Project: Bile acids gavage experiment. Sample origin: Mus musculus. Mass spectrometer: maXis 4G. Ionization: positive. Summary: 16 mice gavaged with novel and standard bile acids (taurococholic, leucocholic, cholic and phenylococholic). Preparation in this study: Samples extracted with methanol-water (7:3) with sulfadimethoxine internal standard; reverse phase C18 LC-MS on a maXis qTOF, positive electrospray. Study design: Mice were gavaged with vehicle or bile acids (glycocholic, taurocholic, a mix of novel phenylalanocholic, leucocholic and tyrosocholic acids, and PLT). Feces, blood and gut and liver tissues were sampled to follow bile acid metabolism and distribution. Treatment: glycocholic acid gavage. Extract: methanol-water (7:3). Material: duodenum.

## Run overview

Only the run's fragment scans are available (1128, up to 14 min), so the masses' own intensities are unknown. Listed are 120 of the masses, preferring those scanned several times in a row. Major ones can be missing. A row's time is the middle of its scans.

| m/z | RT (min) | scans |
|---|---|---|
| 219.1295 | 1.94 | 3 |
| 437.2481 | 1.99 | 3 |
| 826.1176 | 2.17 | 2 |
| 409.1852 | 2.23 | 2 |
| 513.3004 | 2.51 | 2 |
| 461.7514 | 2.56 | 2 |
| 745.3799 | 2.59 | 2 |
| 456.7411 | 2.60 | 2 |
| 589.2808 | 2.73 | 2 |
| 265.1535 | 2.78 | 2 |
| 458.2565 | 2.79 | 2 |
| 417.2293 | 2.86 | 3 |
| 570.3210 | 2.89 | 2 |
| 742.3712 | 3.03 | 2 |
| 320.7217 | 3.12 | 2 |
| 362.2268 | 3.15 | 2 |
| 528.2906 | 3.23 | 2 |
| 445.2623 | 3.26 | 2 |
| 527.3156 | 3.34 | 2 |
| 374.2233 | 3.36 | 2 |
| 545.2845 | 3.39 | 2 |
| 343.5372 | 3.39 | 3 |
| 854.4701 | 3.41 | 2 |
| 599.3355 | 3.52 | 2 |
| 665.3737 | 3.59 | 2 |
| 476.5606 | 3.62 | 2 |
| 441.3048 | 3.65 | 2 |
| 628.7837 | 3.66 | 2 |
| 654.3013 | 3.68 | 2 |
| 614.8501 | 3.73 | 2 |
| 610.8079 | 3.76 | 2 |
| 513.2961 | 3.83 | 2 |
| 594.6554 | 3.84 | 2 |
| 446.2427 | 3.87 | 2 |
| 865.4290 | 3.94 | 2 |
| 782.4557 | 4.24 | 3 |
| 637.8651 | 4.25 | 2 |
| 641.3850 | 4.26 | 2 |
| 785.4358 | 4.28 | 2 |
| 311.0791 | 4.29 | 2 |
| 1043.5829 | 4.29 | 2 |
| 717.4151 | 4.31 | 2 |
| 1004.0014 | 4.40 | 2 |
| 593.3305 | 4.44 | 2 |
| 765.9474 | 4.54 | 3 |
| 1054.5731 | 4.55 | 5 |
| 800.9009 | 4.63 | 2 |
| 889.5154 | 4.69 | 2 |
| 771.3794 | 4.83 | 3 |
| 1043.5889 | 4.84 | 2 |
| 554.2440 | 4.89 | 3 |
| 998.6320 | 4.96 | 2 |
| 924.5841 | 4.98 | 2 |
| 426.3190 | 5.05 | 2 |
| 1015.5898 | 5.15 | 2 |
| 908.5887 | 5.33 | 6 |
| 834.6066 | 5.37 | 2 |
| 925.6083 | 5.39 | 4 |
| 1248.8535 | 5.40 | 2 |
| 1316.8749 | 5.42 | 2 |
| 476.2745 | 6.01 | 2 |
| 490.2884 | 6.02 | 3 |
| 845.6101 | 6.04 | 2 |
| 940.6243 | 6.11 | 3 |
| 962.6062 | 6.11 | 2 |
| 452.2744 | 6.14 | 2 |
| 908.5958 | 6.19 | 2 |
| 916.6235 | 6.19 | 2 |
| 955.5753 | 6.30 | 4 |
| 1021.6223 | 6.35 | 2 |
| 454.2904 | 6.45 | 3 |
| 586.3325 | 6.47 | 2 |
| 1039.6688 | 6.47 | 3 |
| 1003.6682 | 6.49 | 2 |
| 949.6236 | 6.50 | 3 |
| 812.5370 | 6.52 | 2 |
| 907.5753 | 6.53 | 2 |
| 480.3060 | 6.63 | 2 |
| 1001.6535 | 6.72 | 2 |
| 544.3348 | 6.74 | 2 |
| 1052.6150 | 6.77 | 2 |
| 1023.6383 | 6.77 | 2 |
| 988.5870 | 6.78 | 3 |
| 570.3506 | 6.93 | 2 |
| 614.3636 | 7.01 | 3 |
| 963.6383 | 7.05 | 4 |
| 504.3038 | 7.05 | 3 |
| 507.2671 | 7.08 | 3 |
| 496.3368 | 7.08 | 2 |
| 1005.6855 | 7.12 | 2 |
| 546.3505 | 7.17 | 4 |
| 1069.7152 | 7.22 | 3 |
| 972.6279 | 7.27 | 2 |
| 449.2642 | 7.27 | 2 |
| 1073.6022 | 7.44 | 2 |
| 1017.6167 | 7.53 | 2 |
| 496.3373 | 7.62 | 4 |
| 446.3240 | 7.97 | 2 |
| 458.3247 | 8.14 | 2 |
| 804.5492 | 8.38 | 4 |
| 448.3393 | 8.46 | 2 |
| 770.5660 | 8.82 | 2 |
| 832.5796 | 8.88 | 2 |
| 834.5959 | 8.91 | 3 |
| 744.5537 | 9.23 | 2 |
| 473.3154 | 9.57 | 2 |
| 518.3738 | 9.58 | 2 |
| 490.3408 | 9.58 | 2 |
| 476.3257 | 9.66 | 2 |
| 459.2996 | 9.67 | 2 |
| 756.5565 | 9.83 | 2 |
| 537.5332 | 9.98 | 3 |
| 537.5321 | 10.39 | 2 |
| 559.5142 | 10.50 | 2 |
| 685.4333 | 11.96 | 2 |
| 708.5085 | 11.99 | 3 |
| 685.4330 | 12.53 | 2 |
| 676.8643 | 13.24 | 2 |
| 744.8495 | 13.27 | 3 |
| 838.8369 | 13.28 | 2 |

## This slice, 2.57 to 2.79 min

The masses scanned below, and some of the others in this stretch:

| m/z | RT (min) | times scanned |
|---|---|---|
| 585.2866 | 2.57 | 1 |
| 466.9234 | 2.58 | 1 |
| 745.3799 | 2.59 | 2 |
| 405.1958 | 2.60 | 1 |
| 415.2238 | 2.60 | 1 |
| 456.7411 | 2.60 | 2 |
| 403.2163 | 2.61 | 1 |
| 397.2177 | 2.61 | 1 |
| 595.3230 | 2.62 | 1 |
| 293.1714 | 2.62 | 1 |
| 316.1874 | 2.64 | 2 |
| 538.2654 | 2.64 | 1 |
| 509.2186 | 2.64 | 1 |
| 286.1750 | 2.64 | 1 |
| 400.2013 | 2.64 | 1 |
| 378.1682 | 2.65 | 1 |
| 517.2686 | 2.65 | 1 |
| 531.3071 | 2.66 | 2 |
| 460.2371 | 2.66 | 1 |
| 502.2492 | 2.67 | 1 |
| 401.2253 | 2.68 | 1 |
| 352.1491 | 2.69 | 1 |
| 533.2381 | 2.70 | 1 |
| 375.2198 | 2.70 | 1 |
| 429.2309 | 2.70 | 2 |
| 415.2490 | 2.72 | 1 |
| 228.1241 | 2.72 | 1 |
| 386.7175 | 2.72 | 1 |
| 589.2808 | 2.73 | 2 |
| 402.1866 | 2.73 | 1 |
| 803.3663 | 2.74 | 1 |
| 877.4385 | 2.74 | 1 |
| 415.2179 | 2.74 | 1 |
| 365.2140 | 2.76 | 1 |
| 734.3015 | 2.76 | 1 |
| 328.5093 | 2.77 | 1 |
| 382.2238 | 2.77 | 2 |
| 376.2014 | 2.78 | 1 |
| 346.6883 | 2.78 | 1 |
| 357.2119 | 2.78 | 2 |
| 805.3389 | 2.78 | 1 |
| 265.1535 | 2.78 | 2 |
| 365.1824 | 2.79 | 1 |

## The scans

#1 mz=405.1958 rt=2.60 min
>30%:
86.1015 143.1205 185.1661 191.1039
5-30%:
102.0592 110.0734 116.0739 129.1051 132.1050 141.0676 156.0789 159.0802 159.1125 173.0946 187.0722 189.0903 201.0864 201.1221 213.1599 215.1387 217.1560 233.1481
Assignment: Ion formula probably C16H29N4O8+. This spectrum alone may not be enough to confirm it.
Peak formulas, by exact mass: 159.0802 = C11H11O+; 159.1125 = C7H15N2O2+; 173.0946 = C10H11N3+•; 185.1661 = C10H21N2O+; 187.0722 = C7H11N2O4+; 191.1039 = C7H15N2O4+; 213.1599 = C11H21N2O2+; 217.1560 = C10H21N2O3+

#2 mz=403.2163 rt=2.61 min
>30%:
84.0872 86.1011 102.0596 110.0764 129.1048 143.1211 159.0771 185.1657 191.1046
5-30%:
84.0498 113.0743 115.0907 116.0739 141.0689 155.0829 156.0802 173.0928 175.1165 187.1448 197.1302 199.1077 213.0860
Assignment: Ion formula probably C17H31N4O7+. This scan alone may not settle the call.

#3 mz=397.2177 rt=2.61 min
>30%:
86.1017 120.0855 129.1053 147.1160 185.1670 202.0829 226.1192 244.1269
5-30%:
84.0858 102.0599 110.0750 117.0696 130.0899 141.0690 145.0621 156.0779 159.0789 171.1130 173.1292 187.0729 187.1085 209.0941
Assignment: Low-mass fragments fit 173.1292 C8H17N2O2+, 171.1130 C8H15N2O2+. No confident formula. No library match.

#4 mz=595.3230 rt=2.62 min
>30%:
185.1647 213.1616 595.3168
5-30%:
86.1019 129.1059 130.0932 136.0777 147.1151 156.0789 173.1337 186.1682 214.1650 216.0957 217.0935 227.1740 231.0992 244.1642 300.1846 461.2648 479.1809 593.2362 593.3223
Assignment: Low-mass fragments fit 173.1337 C13H17+. No confident formula. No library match.

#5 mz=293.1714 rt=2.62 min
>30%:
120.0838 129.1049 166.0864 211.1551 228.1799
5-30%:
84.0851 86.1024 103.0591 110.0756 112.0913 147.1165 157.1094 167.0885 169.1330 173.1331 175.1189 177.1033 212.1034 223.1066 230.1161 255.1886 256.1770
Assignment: Precursor loses C6H10O4 to 147.1165. Low-mass fragments fit 157.1094 C6H13N4O+. No confident formula. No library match.

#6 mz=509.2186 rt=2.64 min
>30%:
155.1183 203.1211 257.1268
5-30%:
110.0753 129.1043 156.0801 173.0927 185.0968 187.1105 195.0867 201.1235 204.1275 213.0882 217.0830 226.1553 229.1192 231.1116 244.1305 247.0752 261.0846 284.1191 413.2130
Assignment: Low-mass fragments fit 173.0927 C7H13N2O3+, 155.1183 C8H15N2O+. No confident formula. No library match.

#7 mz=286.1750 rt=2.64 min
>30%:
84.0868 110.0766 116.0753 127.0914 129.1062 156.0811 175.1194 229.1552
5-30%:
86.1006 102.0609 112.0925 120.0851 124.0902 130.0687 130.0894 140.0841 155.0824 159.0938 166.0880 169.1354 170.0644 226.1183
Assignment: Low-mass fragments fit 155.0824 C7H11N2O2+. No confident formula. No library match.

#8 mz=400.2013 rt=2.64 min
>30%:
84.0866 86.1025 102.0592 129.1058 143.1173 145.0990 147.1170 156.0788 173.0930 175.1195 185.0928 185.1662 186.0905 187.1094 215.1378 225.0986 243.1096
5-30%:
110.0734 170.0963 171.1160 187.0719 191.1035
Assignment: Low-mass fragments fit 173.0930 C7H13N2O3+, 147.1170 C11H15+. No confident formula. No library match.

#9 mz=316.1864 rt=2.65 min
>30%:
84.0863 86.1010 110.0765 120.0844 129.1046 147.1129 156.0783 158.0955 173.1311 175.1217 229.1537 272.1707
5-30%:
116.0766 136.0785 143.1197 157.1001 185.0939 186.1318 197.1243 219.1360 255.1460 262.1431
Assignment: Ion formula probably C14H26N3O5+. This scan alone may not settle the call.

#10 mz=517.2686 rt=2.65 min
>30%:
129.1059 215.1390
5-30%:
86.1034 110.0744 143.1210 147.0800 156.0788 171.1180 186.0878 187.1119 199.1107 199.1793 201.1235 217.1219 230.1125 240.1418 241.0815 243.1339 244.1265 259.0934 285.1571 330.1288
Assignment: Low-mass fragments fit 171.1180 C13H15+. No confident formula. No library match.

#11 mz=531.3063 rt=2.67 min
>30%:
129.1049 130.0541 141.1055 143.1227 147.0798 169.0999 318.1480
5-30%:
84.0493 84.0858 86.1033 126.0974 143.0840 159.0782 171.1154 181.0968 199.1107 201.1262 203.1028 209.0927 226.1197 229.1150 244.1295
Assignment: Ion formula probably C26H47N2O7S+. This spectrum alone may not be enough to confirm it.

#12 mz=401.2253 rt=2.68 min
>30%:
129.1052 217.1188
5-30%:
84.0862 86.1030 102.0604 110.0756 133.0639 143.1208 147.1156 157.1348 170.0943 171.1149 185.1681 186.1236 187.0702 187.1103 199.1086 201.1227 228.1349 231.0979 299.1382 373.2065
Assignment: No confident formula. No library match.

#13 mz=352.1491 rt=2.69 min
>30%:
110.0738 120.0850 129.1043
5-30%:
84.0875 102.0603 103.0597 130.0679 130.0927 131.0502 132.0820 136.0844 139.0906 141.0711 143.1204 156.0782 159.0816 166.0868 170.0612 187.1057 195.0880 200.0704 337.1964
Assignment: Composition C16H22N3O6+; not identified further. This scan alone may not settle the call. Some main peaks are unassigned, so the spectrum may be mixed.

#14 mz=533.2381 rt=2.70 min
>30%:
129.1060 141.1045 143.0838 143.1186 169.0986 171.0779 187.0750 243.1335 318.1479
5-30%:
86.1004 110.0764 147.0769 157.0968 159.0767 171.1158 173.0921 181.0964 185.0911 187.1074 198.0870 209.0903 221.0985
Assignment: Low-mass fragments fit 173.0921 C7H13N2O3+, 159.0767 C6H11N2O3+, 147.0769 C5H11N2O3+, 143.1186 C7H15N2O+. No confident formula. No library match.

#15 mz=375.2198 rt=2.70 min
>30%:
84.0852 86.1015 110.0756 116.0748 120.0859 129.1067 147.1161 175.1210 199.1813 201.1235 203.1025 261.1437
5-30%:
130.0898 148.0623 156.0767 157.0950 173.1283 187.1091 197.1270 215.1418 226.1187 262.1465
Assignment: Low-mass fragments fit 148.0623 C6H6N5+. No confident formula. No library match.

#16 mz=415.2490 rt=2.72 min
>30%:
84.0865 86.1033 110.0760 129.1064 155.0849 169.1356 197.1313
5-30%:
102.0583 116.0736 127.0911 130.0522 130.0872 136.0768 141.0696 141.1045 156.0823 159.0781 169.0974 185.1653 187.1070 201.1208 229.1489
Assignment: Low-mass fragments fit 169.0974 C8H13N2O2+, 136.0768 C8H10NO+, 130.0872 C6H12NO2+. Often a marker: 136.0768 (tyrosine immonium); isomers are possible. No confident formula. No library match.

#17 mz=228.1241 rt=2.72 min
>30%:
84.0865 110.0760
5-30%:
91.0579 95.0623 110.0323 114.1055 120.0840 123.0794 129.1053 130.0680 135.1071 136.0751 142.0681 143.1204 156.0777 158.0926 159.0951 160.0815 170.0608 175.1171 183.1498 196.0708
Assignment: Low-mass fragments fit 156.0777 C6H10N3O2+. No confident formula. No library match.

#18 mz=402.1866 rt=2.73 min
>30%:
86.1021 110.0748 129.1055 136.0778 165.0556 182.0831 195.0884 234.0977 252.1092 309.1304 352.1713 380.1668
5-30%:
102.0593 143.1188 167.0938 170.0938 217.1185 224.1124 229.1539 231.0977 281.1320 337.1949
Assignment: Low-mass fragments fit 143.1188 C7H15N2O+. No confident formula. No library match.

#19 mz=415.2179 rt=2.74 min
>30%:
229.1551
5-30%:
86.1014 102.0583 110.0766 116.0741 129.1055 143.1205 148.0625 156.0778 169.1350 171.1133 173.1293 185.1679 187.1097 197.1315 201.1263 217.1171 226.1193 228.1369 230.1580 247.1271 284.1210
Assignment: Low-mass fragments fit 173.1293 C8H17N2O2+, 171.1133 C8H15N2O2+, 148.0625 C6H6N5+. No confident formula. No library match.

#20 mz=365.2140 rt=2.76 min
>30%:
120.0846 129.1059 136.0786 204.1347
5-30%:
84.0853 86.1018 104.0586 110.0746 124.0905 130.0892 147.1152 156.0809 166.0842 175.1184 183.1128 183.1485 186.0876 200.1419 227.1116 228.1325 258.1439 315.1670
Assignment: Low-mass fragments fit 156.0809 C11H10N+. No confident formula. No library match.

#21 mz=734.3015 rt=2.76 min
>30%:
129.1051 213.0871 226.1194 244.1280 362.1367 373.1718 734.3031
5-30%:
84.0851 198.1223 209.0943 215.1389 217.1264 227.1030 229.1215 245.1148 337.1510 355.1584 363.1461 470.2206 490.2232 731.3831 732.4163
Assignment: C29H48N7O13S+; most likely C29H47N7O13S as [M+H]+. No structure assigned.
Peak formulas, by exact mass: 213.0871 = C9H13N2O4+; 215.1389 = C10H19N2O3+; 217.1264 = C11H21O2S+; 226.1194 = C10H16N3O3+; 227.1030 = C10H15N2O4+; 229.1215 = C13H15N3O+•; 734.3031 = C29H48N7O13S+ precursor

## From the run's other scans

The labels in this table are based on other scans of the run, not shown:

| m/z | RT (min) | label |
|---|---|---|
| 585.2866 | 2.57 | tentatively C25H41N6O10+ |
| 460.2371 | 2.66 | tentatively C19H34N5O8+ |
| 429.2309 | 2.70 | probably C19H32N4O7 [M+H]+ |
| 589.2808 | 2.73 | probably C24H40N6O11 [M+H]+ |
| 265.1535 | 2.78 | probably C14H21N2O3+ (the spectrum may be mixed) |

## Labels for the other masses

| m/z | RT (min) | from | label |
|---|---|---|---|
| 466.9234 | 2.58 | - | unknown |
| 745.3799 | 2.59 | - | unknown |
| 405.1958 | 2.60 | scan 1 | tentatively C16H29N4O8+ |
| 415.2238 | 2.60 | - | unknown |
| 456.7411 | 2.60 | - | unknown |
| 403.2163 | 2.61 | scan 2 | tentatively C17H31N4O7+ |
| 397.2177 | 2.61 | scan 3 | unknown |
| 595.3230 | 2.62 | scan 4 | unknown |
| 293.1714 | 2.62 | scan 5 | unknown |
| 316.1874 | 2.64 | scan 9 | tentatively C14H26N3O5+ |
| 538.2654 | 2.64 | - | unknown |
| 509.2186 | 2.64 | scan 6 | unknown |
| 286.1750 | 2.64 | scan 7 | unknown |
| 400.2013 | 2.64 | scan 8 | unknown |
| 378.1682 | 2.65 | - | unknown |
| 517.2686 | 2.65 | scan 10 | unknown |
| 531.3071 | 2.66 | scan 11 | tentatively C26H47N2O7S+ |
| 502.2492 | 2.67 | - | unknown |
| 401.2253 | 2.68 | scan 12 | unknown |
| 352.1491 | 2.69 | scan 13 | probably C16H22N3O6+ (the spectrum may be mixed) |
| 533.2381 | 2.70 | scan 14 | unknown |
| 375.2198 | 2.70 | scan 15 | unknown |
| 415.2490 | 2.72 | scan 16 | unknown |
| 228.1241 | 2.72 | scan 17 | unknown |
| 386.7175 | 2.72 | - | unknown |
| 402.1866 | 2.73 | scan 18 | unknown |
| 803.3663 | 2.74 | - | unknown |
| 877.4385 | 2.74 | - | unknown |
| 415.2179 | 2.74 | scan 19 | unknown |
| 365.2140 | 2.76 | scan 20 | unknown |
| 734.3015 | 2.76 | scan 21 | probably C29H47N7O13S [M+H]+ |
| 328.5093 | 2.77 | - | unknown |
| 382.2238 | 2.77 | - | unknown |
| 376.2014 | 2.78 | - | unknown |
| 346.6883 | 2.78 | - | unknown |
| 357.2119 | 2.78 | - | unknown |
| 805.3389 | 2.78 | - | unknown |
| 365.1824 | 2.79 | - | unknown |